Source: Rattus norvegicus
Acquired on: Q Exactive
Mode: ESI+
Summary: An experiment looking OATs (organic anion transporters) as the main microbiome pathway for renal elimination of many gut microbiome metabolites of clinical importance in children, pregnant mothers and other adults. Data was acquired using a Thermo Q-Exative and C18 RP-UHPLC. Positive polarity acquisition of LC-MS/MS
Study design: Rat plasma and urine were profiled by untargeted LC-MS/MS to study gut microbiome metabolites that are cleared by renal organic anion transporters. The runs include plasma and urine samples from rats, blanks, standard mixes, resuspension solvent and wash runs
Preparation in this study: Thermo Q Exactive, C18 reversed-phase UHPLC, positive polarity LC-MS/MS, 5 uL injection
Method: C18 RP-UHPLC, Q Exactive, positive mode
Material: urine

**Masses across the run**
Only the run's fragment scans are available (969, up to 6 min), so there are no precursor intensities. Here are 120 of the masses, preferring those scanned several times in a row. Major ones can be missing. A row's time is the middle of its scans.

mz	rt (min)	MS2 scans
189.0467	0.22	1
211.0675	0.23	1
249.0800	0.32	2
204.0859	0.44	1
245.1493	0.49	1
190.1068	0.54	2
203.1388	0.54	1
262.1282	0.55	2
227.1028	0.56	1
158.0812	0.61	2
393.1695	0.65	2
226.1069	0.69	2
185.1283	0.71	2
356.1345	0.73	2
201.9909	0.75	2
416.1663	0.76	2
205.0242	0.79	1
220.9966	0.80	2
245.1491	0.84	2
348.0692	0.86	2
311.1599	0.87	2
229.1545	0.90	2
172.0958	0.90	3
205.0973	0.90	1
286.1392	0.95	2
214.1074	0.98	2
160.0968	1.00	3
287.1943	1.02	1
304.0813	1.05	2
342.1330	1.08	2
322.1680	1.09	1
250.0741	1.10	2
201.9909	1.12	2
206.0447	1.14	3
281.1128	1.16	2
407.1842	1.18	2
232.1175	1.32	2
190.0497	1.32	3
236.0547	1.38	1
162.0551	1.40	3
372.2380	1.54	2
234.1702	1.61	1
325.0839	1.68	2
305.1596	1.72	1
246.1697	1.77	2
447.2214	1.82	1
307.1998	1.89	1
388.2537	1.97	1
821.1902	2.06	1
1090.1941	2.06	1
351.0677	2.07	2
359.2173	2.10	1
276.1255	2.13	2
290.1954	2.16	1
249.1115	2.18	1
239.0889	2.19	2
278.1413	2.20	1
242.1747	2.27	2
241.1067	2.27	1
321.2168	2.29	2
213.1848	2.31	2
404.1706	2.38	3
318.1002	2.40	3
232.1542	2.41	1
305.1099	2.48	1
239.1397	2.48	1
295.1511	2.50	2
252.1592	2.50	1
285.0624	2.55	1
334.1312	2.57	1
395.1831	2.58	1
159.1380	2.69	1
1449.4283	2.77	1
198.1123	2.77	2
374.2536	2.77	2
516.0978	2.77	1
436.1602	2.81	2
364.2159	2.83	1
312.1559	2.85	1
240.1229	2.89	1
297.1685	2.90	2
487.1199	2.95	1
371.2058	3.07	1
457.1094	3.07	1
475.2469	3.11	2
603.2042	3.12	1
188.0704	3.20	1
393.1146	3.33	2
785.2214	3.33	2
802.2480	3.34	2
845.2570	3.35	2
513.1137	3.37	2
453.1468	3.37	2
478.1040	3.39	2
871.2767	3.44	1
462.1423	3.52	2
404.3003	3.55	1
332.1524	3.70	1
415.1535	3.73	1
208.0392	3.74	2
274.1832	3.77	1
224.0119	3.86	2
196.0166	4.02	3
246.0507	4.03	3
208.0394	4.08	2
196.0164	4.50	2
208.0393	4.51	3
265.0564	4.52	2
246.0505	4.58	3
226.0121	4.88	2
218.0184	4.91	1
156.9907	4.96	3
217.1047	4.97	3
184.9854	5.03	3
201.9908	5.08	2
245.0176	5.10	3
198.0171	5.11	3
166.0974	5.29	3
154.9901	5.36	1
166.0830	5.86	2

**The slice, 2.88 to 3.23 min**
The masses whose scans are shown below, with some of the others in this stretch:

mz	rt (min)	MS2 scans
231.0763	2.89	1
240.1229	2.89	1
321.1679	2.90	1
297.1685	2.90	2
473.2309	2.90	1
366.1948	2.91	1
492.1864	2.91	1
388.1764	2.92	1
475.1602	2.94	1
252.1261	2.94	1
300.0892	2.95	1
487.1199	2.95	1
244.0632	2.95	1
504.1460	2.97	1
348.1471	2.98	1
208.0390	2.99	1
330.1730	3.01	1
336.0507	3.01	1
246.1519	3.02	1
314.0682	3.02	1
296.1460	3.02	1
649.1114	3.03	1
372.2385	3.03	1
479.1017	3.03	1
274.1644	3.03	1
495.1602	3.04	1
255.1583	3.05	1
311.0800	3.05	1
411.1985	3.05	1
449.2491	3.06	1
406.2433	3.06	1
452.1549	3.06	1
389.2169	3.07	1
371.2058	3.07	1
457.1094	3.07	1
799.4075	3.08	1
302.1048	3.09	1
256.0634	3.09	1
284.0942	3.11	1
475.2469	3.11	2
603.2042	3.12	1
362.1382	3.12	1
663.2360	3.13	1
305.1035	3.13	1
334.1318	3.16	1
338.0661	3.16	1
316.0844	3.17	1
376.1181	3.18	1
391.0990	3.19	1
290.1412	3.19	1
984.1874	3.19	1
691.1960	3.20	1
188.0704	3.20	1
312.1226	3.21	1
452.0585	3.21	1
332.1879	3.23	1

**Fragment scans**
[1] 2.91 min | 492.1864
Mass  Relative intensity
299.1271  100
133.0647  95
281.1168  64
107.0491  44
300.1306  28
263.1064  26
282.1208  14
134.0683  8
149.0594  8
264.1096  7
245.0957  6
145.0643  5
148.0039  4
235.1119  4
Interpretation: [M+NH4]+ of C24H26O10; a weak lead is Enterolactone 3''-glucuronide, O=C1OCC(Cc2cccc(OC3OC(C(=O)O)C(O)C(O)C3O)c2)C1Cc1cccc(O)c1 or something close to it.
Ranked candidates for C24H26O10 [M+NH4]+: Enterolactone 3''-glucuronide, O=C1OCC(Cc2cccc(OC3OC(C(=O)O)C(O)C(O)C3O)c2)C1Cc1cccc(O)c1: 26% | Enterolactone 3'-glucuronide, O=C1OCC(Cc2cccc(O)c2)C1Cc1cccc(OC2OC(C(=O)O)C(O)C(O)C2O)c1: 24% | something else: 50%
Peak assignments: 107.0491 C7H7O+ | 133.0647 C9H9O+ | 145.0643 C10H9O+ | 149.0594 C9H9O2+ | 235.1119 C17H15O+ | 245.0957 C18H13O+ | 263.1064 C18H15O2+ | 281.1168 C18H17O3+ | 299.1271 C18H19O4+

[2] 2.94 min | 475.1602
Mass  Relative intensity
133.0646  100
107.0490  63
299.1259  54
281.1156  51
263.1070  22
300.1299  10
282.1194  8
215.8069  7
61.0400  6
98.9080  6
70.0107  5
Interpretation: Elutes with scan 1, and the two masses fit one molecule, C24H26O10, as [M+NH4]+ there and [M+H]+ here. So this ion is probably C24H27O10+.
Ranked candidates for C24H26O10 [M+H]+: Enterolactone 3''-glucuronide, O=C1OCC(Cc2cccc(OC3OC(C(=O)O)C(O)C(O)C3O)c2)C1Cc1cccc(O)c1: 36% | Enterolactone 3'-glucuronide, O=C1OCC(Cc2cccc(O)c2)C1Cc1cccc(OC2OC(C(=O)O)C(O)C(O)C2O)c1: 32% | something else: 32%
Peak assignments: 107.0490 C7H7O+ | 133.0646 C9H9O+ | 263.1070 C18H15O2+ | 281.1156 C18H17O3+

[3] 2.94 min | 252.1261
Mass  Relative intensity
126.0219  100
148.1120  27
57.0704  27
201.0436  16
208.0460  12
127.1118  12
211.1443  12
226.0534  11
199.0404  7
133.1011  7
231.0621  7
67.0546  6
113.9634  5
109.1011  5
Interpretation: C10H22NO4S+; most likely C10H21NO4S as [M+H]+. No structure assigned. Likely class: Fatty Acyls.
Ranked candidates for C10H21NO4S [M+H]+: 2-(octanoylamino)ethanesulfonic acid, CCCCCCCC(=O)NCCS(=O)(=O)O: 14% | CC(C)CCCCC(=O)NCCS(=O)(=O)O (in silico): 5% | CCC(C)CCCC(=O)NCCS(=O)(=O)O (in silico): 3% | CCCC(C)CCC(=O)NCCS(=O)(=O)O (in silico): 3% | something else: 75%
Peak assignments: 57.0704 C4H9+ | 67.0546 C5H7+ | 109.1011 C8H13+ | 126.0219 C2H8NO3S+ | 127.1118 C8H15O+ | 133.1011 C10H13+ | 148.1120 C10H14N+

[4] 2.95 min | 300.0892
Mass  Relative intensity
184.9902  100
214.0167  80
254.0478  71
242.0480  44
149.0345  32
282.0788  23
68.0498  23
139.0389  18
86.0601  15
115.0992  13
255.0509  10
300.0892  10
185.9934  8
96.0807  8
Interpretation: C13H18NO5S+; most likely C13H17NO5S as [M+H]+. No structure assigned.
Ranked candidates for C13H17NO5S [M+H]+: C=CCN(CCCO)S(=O)(=O)c1ccc(C(=O)O)cc1 (in silico): 12% | something else: 88%
Peak assignments: 68.0498 C4H6N+ | 86.0601 C4H8NO+ | 96.0807 C6H10N+ | 139.0389 C7H7O3+ | 184.9902 C7H5O4S+ | 214.0167 C8H8NO4S+ (C5H10O lost) | 242.0480 C10H12NO4S+ (C3H6O lost) | 254.0478 C11H12NO4S+ (C2H6O lost) | 282.0788 C13H16NO4S+ (H2O lost) | 300.0892 C13H18NO5S+ precursor

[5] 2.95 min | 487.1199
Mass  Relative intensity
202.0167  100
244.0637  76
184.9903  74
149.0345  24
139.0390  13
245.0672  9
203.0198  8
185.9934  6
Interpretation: Possibly a dimer of the ion at 244.0637. Candidate ion formulas, none certain: C20H27N2O8S2+ 0.10.

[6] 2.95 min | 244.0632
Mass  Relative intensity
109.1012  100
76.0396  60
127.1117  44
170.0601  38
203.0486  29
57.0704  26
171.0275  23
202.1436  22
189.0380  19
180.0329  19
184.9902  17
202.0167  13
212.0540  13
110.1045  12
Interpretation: Losses from the precursor: C3H6 to 202.0167, C3H9N to 184.9902. Low-mass fragments fit 109.1012 C8H13+, 76.0396 C2H6NO2+, 57.0704 C4H9+.

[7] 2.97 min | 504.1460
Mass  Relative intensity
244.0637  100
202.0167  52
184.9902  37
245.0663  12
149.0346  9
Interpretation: Best ion formula, uncertain: C22H27NNaO11+. This ion alone may not settle the call.

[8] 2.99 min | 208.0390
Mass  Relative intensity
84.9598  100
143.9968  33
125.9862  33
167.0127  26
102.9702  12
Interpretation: Reads as calcium adduct ion (CaC7H10N3O2+).

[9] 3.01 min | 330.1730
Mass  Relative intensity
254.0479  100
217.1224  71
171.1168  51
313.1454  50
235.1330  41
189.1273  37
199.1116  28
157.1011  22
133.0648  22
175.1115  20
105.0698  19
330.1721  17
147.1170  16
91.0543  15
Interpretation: The ion is C16H28NO4S+.
Peak assignments: 91.0543 C7H7+ | 105.0698 C8H9+ | 133.0648 C9H9O+ | 147.1170 C11H15+ | 157.1011 C12H13+ | 171.1168 C13H15+ | 175.1115 C12H15O+ | 189.1273 C13H17O+ | 199.1116 C14H15O+ | 217.1224 C14H17O2+ | 235.1330 C14H19O3+ | 313.1454 C16H25O4S+ (NH3 lost) | 330.1721 C16H28NO4S+ precursor

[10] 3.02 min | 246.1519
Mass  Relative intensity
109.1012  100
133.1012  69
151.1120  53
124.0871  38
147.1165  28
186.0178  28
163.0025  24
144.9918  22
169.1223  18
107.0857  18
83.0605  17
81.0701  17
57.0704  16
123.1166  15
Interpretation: Best ion formula, uncertain: C12H24NO2S+. The call may need more than this one scan.
Peak assignments: 57.0704 C4H9+ | 81.0701 C6H9+ | 107.0857 C8H11+ | 109.1012 C8H13+ | 123.1166 C9H15+ | 133.1012 C10H13+ | 147.1165 C11H15+ | 151.1120 C10H15O+ | 169.1223 C10H17O2+ (C2H7NS lost)

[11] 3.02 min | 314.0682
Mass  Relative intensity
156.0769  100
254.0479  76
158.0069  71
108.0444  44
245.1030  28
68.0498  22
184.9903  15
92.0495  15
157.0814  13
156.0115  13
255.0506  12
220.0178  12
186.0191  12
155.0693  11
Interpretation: Losses from the precursor: C2H4O2 to 254.0479. Low-mass fragments fit 92.0495 C6H6N+, 68.0498 C4H6N+.

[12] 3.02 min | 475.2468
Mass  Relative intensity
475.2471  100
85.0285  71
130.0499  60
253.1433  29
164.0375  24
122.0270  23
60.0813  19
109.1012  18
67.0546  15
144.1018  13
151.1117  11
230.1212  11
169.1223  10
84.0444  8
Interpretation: C22H39N2O7S+; most likely C22H38N2O7S as [M+H]+. No structure assigned.
Ranked candidates for C22H38N2O7S [M+H]+: CCCCCC=CC(CC(=O)OC(CC(=O)[O-])C[N+](C)(C)C)SCC(NC(C)=O)C(=O)O (in silico): 11% | CCCCCC=CC(CC(=O)OC(CCC(=O)[O-])[N+](C)(C)C)SCC(NC(C)=O)C(=O)O (in silico): 5% | something else: 84%
Peak assignments: 60.0813 C3H10N+ | 67.0546 C5H7+ | 84.0444 C4H6NO+ | 85.0285 C4H5O2+ | 109.1012 C8H13+ | 122.0270 C3H8NO2S+ | 130.0499 C5H8NO3+ | 144.1018 C7H14NO2+ | 151.1117 C10H15O+ | 164.0375 C5H10NO3S+ | 169.1223 C10H17O2+ | 230.1212 C11H20NO2S+ | 253.1433 C14H21O4+ | 475.2471 C22H39N2O7S+ precursor

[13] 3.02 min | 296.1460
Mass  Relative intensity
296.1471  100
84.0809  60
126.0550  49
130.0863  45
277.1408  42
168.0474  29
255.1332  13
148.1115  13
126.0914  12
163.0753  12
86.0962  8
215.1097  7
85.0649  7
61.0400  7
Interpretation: C13H23NNaO5+; most likely C13H23NO5 as [M+Na]+. No structure assigned. This ion alone may not settle the call.
Peak assignments: 84.0809 C5H10N+ | 85.0649 C5H9O+ | 86.0962 C5H12N+ | 126.0550 C6H8NO2+ | 126.0914 C7H12NO+ | 130.0863 C6H12NO2+ | 148.1115 C10H14N+ | 163.0753 C10H11O2+ | 296.1471 C13H23NNaO5+ precursor

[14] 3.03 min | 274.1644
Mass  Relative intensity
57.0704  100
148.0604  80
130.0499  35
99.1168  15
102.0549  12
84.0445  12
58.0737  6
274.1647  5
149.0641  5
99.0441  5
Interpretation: Elutes with scan 13, and the two masses fit one molecule, C13H23NO5, as [M+Na]+ there and [M+H]+ here. So this ion is probably C13H24NO5+.
Ranked candidates for C13H23NO5 [M+H]+: 2-(2-propylpentanoylamino)pentanedioic acid, CCCC(CCC)C(=O)NC(CCC(=O)O)C(=O)O: 23% | 2-(2-ethylhexanoylamino)pentanedioic acid, CCCCC(CC)C(=O)NC(CCC(=O)O)C(=O)O: 6% | Glu-C8:0, CCCCCCCC(=O)NC(CCC(=O)O)C(=O)O: 4% | something else: 67%
Peak assignments: 57.0704 C4H9+ | 84.0445 C4H6NO+ | 99.0441 C5H7O2+ | 99.1168 C7H15+ | 102.0549 C4H8NO2+ | 130.0499 C5H8NO3+ | 148.0604 C5H10NO4+ | 274.1647 C13H24NO5+ precursor

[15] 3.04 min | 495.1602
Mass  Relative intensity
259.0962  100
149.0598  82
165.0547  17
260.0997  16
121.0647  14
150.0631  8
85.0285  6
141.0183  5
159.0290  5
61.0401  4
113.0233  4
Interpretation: Candidate ion formulas, none certain: C22H27N2O11+ 0.41. Low-mass fragments fit 85.0285 C4H5O2+.

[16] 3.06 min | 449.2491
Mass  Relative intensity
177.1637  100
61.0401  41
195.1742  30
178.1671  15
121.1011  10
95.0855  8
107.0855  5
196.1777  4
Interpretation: Candidate ion formulas, none certain: C20H37N2O9+ 0.47. Low-mass fragments fit 121.1011 C9H13+, 107.0855 C8H11+, 95.0855 C7H11+.

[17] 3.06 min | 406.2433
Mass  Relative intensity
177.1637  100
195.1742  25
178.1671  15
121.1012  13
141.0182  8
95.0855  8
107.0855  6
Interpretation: C19H36NO8+; most likely C19H32O8 as [M+NH4]+. No structure assigned.
Peak assignments: 95.0855 C7H11+ | 107.0855 C8H11+ | 121.1012 C9H13+ | 141.0182 C6H5O4+ | 177.1637 C13H21+ | 195.1742 C13H23O+

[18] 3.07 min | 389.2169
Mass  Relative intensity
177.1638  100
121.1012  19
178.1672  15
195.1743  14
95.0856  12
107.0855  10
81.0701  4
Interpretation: Appears at about the same time as scan 17, and the two masses fit one molecule, C19H32O8, as [M+NH4]+ there and [M+H]+ here. So this ion is probably C19H33O8+.
Peak assignments: 81.0701 C6H9+ | 95.0856 C7H11+ | 107.0855 C8H11+ | 121.1012 C9H13+ | 177.1638 C13H21+ | 195.1743 C13H23O+

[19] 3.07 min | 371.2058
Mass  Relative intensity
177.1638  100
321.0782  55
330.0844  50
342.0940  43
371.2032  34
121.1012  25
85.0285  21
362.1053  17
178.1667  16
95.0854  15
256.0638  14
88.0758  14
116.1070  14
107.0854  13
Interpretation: The ion is C19H31O7+. This ion alone may not settle the call. Much of the strong signal is not assigned to this ion.

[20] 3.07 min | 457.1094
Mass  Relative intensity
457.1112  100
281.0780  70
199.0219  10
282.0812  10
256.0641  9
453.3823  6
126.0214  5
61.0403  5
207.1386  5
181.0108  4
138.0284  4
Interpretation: C21H22NaO10+; most likely C21H22O10 as [M+Na]+. No structure assigned.
Peak assignments: 181.0108 C6H6NaO5+ | 199.0219 C6H8NaO6+ | 207.1386 C13H19O2+ | 281.0780 C15H14NaO4+ | 457.1112 C21H22NaO10+ precursor

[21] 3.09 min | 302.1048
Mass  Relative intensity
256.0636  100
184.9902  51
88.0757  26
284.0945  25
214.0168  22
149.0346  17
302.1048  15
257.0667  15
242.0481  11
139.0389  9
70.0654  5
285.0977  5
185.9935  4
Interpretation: Likely 4-[3-hydroxypropyl(propyl)sulfamoyl]benzoic acid, CCCN(CCCO)S(=O)(=O)c1ccc(C(=O)O)cc1 (C13H19NO5S, [M+H]+).
Ranked candidates for C13H19NO5S [M+H]+: 4-[3-hydroxypropyl(propyl)sulfamoyl]benzoic acid, CCCN(CCCO)S(=O)(=O)c1ccc(C(=O)O)cc1: 77% | something else: 23%
Peak assignments: 70.0654 C4H8N+ | 88.0757 C4H10NO+ | 139.0389 C7H7O3+ | 184.9902 C7H5O4S+ from *S(=O)(=O)c1ccc(C(=O)O)cc1 | 214.0168 C8H8NO4S+ (C5H12O lost) | 242.0481 C10H12NO4S+ from *N(CCC)S(=O)(=O)c1ccc(C(=O)O)cc1 | 256.0636 C11H14NO4S+ (C2H6O lost) | 284.0945 C13H18NO4S+ (H2O lost) | 302.1048 C13H20NO5S+ precursor

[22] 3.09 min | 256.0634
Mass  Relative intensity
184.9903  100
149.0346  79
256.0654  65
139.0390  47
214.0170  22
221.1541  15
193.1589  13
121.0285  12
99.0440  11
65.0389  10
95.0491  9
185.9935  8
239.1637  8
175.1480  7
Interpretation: Best ion formula, uncertain: C11H14NO4S+.
Peak assignments: 65.0389 C5H5+ | 95.0491 C6H7O+ | 99.0440 C5H7O2+ | 121.0285 C7H5O2+ | 139.0390 C7H7O3+ | 184.9903 C7H5O4S+ (C4H9N lost) | 214.0170 C8H8NO4S+ (C3H6 lost) | 256.0654 C11H14NO4S+ precursor

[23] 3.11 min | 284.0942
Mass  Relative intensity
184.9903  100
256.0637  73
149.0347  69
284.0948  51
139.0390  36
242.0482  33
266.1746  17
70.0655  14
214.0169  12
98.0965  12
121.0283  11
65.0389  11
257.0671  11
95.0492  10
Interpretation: Elutes with scan 21, and together they fit one molecule, C13H19NO5S, as [M+H]+ there and [M+H-H2O]+ here. The ion is then C13H18NO4S+.
Ranked candidates for C13H17NO4S [M+H]+: 4-[prop-2-enyl(propyl)sulfamoyl]benzoic acid, C=CCN(CCC)S(=O)(=O)c1ccc(C(=O)O)cc1 (in silico): 15% | something else: 85%
Peak assignments: 65.0389 C5H5+ | 70.0655 C4H8N+ | 95.0492 C6H7O+ | 98.0965 C6H12N+ | 121.0283 C7H5O2+ | 139.0390 C7H7O3+ | 184.9903 C7H5O4S+ (C6H13N lost) | 214.0169 C8H8NO4S+ (C5H10 lost) | 242.0482 C10H12NO4S+ (C3H6 lost) | 256.0637 C11H14NO4S+ (C2H4 lost) | 284.0948 C13H18NO4S+ precursor

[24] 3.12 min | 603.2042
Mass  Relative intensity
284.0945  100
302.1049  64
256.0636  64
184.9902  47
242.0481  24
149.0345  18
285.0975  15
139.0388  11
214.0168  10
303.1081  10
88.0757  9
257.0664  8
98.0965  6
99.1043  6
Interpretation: Comes out with scan 21, and together they fit one molecule, C13H19NO5S, as [M+H]+ there and [2M+H]+ here. The ion is then C26H39N2O10S2+.
Peak assignments: 88.0757 C4H10NO+ | 98.0965 C6H12N+ | 139.0388 C7H7O3+ | 149.0345 C7H5N2O2+ | 184.9902 C7H5O4S+ | 214.0168 C8H8NO4S+ | 242.0481 C10H12NO4S+ | 256.0636 C11H14NO4S+ | 284.0945 C13H18NO4S+

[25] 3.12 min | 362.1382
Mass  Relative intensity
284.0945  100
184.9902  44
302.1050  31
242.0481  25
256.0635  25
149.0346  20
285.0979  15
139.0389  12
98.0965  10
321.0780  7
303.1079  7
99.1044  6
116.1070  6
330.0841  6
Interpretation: Best ion formula, uncertain: C14H24N3O6S+.
Peak assignments: 98.0965 C6H12N+ | 116.1070 C6H14NO+ | 139.0389 C7H7O3+ | 149.0346 C7H5N2O2+ | 184.9902 C7H5O4S+ | 242.0481 C10H12NO4S+ | 256.0635 C11H14NO4S+ | 284.0945 C13H18NO4S+ (CH6N2O2 lost) | 302.1050 C13H20NO5S+ (CH4N2O lost)

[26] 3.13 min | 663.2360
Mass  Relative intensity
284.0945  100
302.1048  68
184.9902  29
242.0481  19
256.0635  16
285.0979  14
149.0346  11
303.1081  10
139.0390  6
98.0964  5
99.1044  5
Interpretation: Low-mass fragments fit 139.0390 C7H7O3+, 98.0964 C6H12N+.

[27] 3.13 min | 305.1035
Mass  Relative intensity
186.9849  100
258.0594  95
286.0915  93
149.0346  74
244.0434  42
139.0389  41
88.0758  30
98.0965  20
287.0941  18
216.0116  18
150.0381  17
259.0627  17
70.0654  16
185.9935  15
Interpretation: Low-mass fragments fit 98.0965 C6H12N+, 88.0758 C4H10NO+, 70.0654 C4H8N+.

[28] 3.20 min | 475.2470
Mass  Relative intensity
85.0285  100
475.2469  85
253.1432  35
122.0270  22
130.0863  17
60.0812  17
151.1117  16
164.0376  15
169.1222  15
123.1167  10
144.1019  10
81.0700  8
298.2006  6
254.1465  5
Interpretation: C22H39N2O7S+; most likely C22H38N2O7S as [M+H]+. No structure assigned.
Ranked candidates for C22H38N2O7S [M+H]+: CCCCCC=CC(CC(=O)OC(CC(=O)[O-])C[N+](C)(C)C)SCC(NC(C)=O)C(=O)O (in silico): 15% | something else: 85%
Peak assignments: 60.0812 C3H10N+ | 81.0700 C6H9+ | 85.0285 C4H5O2+ | 122.0270 C3H8NO2S+ | 123.1167 C9H15+ | 130.0863 C6H12NO2+ | 144.1019 C7H14NO2+ | 151.1117 C10H15O+ | 164.0376 C5H10NO3S+ | 169.1222 C10H17O2+ | 253.1432 C14H21O4+ | 298.2006 C16H28NO4+ | 475.2469 C22H39N2O7S+ precursor

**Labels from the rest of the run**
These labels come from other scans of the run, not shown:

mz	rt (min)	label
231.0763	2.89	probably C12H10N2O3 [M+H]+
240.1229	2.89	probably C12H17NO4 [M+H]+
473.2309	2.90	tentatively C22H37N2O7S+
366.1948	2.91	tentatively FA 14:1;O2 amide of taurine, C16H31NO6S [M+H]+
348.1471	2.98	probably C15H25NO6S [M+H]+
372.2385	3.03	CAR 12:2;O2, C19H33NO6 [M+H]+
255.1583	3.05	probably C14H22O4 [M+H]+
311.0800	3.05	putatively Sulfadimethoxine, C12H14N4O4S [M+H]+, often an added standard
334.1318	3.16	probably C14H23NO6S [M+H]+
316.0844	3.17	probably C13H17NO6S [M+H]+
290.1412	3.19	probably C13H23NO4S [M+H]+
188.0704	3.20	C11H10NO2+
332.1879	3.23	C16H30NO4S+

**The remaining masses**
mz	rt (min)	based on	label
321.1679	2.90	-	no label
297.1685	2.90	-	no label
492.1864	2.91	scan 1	tentatively Enterolactone 3''-glucuronide or an isomer, C24H26O10 [M+NH4]+
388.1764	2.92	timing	probably [M+Na]+ of the molecule that gives 366.1948 (tentatively FA 14:1;O2 amide of taurine)
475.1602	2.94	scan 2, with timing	probably [M+H]+ of the molecule that gives 492.1864 (tentatively Enterolactone 3''-glucuronide or an isomer)
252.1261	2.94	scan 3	probably C10H21NO4S [M+H]+
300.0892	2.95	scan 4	probably C13H17NO5S [M+H]+
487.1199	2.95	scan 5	no label
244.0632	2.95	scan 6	no label
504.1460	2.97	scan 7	tentatively C22H27NNaO11+
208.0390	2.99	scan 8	probably a calcium adduct ion
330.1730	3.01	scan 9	C16H28NO4S+
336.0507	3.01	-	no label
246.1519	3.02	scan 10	tentatively C12H24NO2S+
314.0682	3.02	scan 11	no label
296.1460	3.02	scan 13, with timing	probably [M+Na]+ of the molecule that gives 274.1644 (C13H23NO5)
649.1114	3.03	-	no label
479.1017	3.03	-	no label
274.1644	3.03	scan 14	probably C13H23NO5 [M+H]+
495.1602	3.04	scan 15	no label
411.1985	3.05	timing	probably [M+Na]+ of the molecule that gives 389.2169 (C19H32O8)
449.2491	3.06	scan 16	no label
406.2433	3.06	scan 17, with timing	probably [M+NH4]+ of the molecule that gives 389.2169 (C19H32O8)
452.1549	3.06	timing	probably [M+NH4]+ of the molecule that gives 457.1094 (C21H22O10)
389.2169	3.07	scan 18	probably C19H32O8 [M+H]+
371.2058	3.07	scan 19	probably C19H31O7+ (the spectrum may be mixed)
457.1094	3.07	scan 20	probably C21H22O10 [M+Na]+
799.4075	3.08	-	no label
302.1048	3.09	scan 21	likely 4-[3-hydroxypropyl(propyl)sulfamoyl]benzoic acid, C13H19NO5S [M+H]+
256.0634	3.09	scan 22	tentatively C11H14NO4S+
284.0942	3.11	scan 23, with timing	probably [M+H-H2O]+ of the molecule that gives 302.1048 (C13H19NO5S)
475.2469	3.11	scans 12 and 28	probably C22H38N2O7S [M+H]+
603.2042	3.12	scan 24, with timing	probably [2M+H]+ of the molecule that gives 302.1048 (C13H19NO5S)
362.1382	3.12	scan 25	tentatively C14H24N3O6S+
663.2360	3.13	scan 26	no label
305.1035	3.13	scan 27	no label
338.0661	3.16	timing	probably [M+Na]+ of the molecule that gives 316.0844 (C13H17NO6S)
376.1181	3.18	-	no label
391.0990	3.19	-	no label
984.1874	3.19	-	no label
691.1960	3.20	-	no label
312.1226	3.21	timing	probably [M+Na]+ of the molecule that gives 290.1412 (C13H23NO4S)
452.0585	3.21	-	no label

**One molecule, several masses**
- At 2.91 min, 2 masses probably come from one molecule, tentatively FA 14:1;O2 amide of taurine (C16H31NO6S): 366.1948 [M+H]+ and 388.1764 [M+Na]+.
- At 2.91 min, 2 masses probably come from one molecule, tentatively Enterolactone 3''-glucuronide or an isomer (C24H26O10): 492.1864 [M+NH4]+ and 475.1602 [M+H]+.
- At 3.03 min, 2 masses probably come from one molecule, C13H23NO5: 274.1644 [M+H]+ and 296.1460 [M+Na]+.
- At 3.07 min, 3 masses probably come from one molecule, C19H32O8: 389.2169 [M+H]+, 411.1985 [M+Na]+ and 406.2433 [M+NH4]+.
- At 3.07 min, 2 masses probably come from one molecule, C21H22O10: 457.1094 [M+Na]+ and 452.1549 [M+NH4]+.
- At 3.09 min, 3 masses probably come from one molecule, likely 4-[3-hydroxypropyl(propyl)sulfamoyl]benzoic acid (C13H19NO5S): 302.1048 [M+H]+, 284.0942 [M+H-H2O]+ and 603.2042 [2M+H]+.
- At 3.17 min, 2 masses probably come from one molecule, C13H17NO6S: 316.0844 [M+H]+ and 338.0661 [M+Na]+.
- At 3.19 min, 2 masses probably come from one molecule, C13H23NO4S: 290.1412 [M+H]+ and 312.1226 [M+Na]+.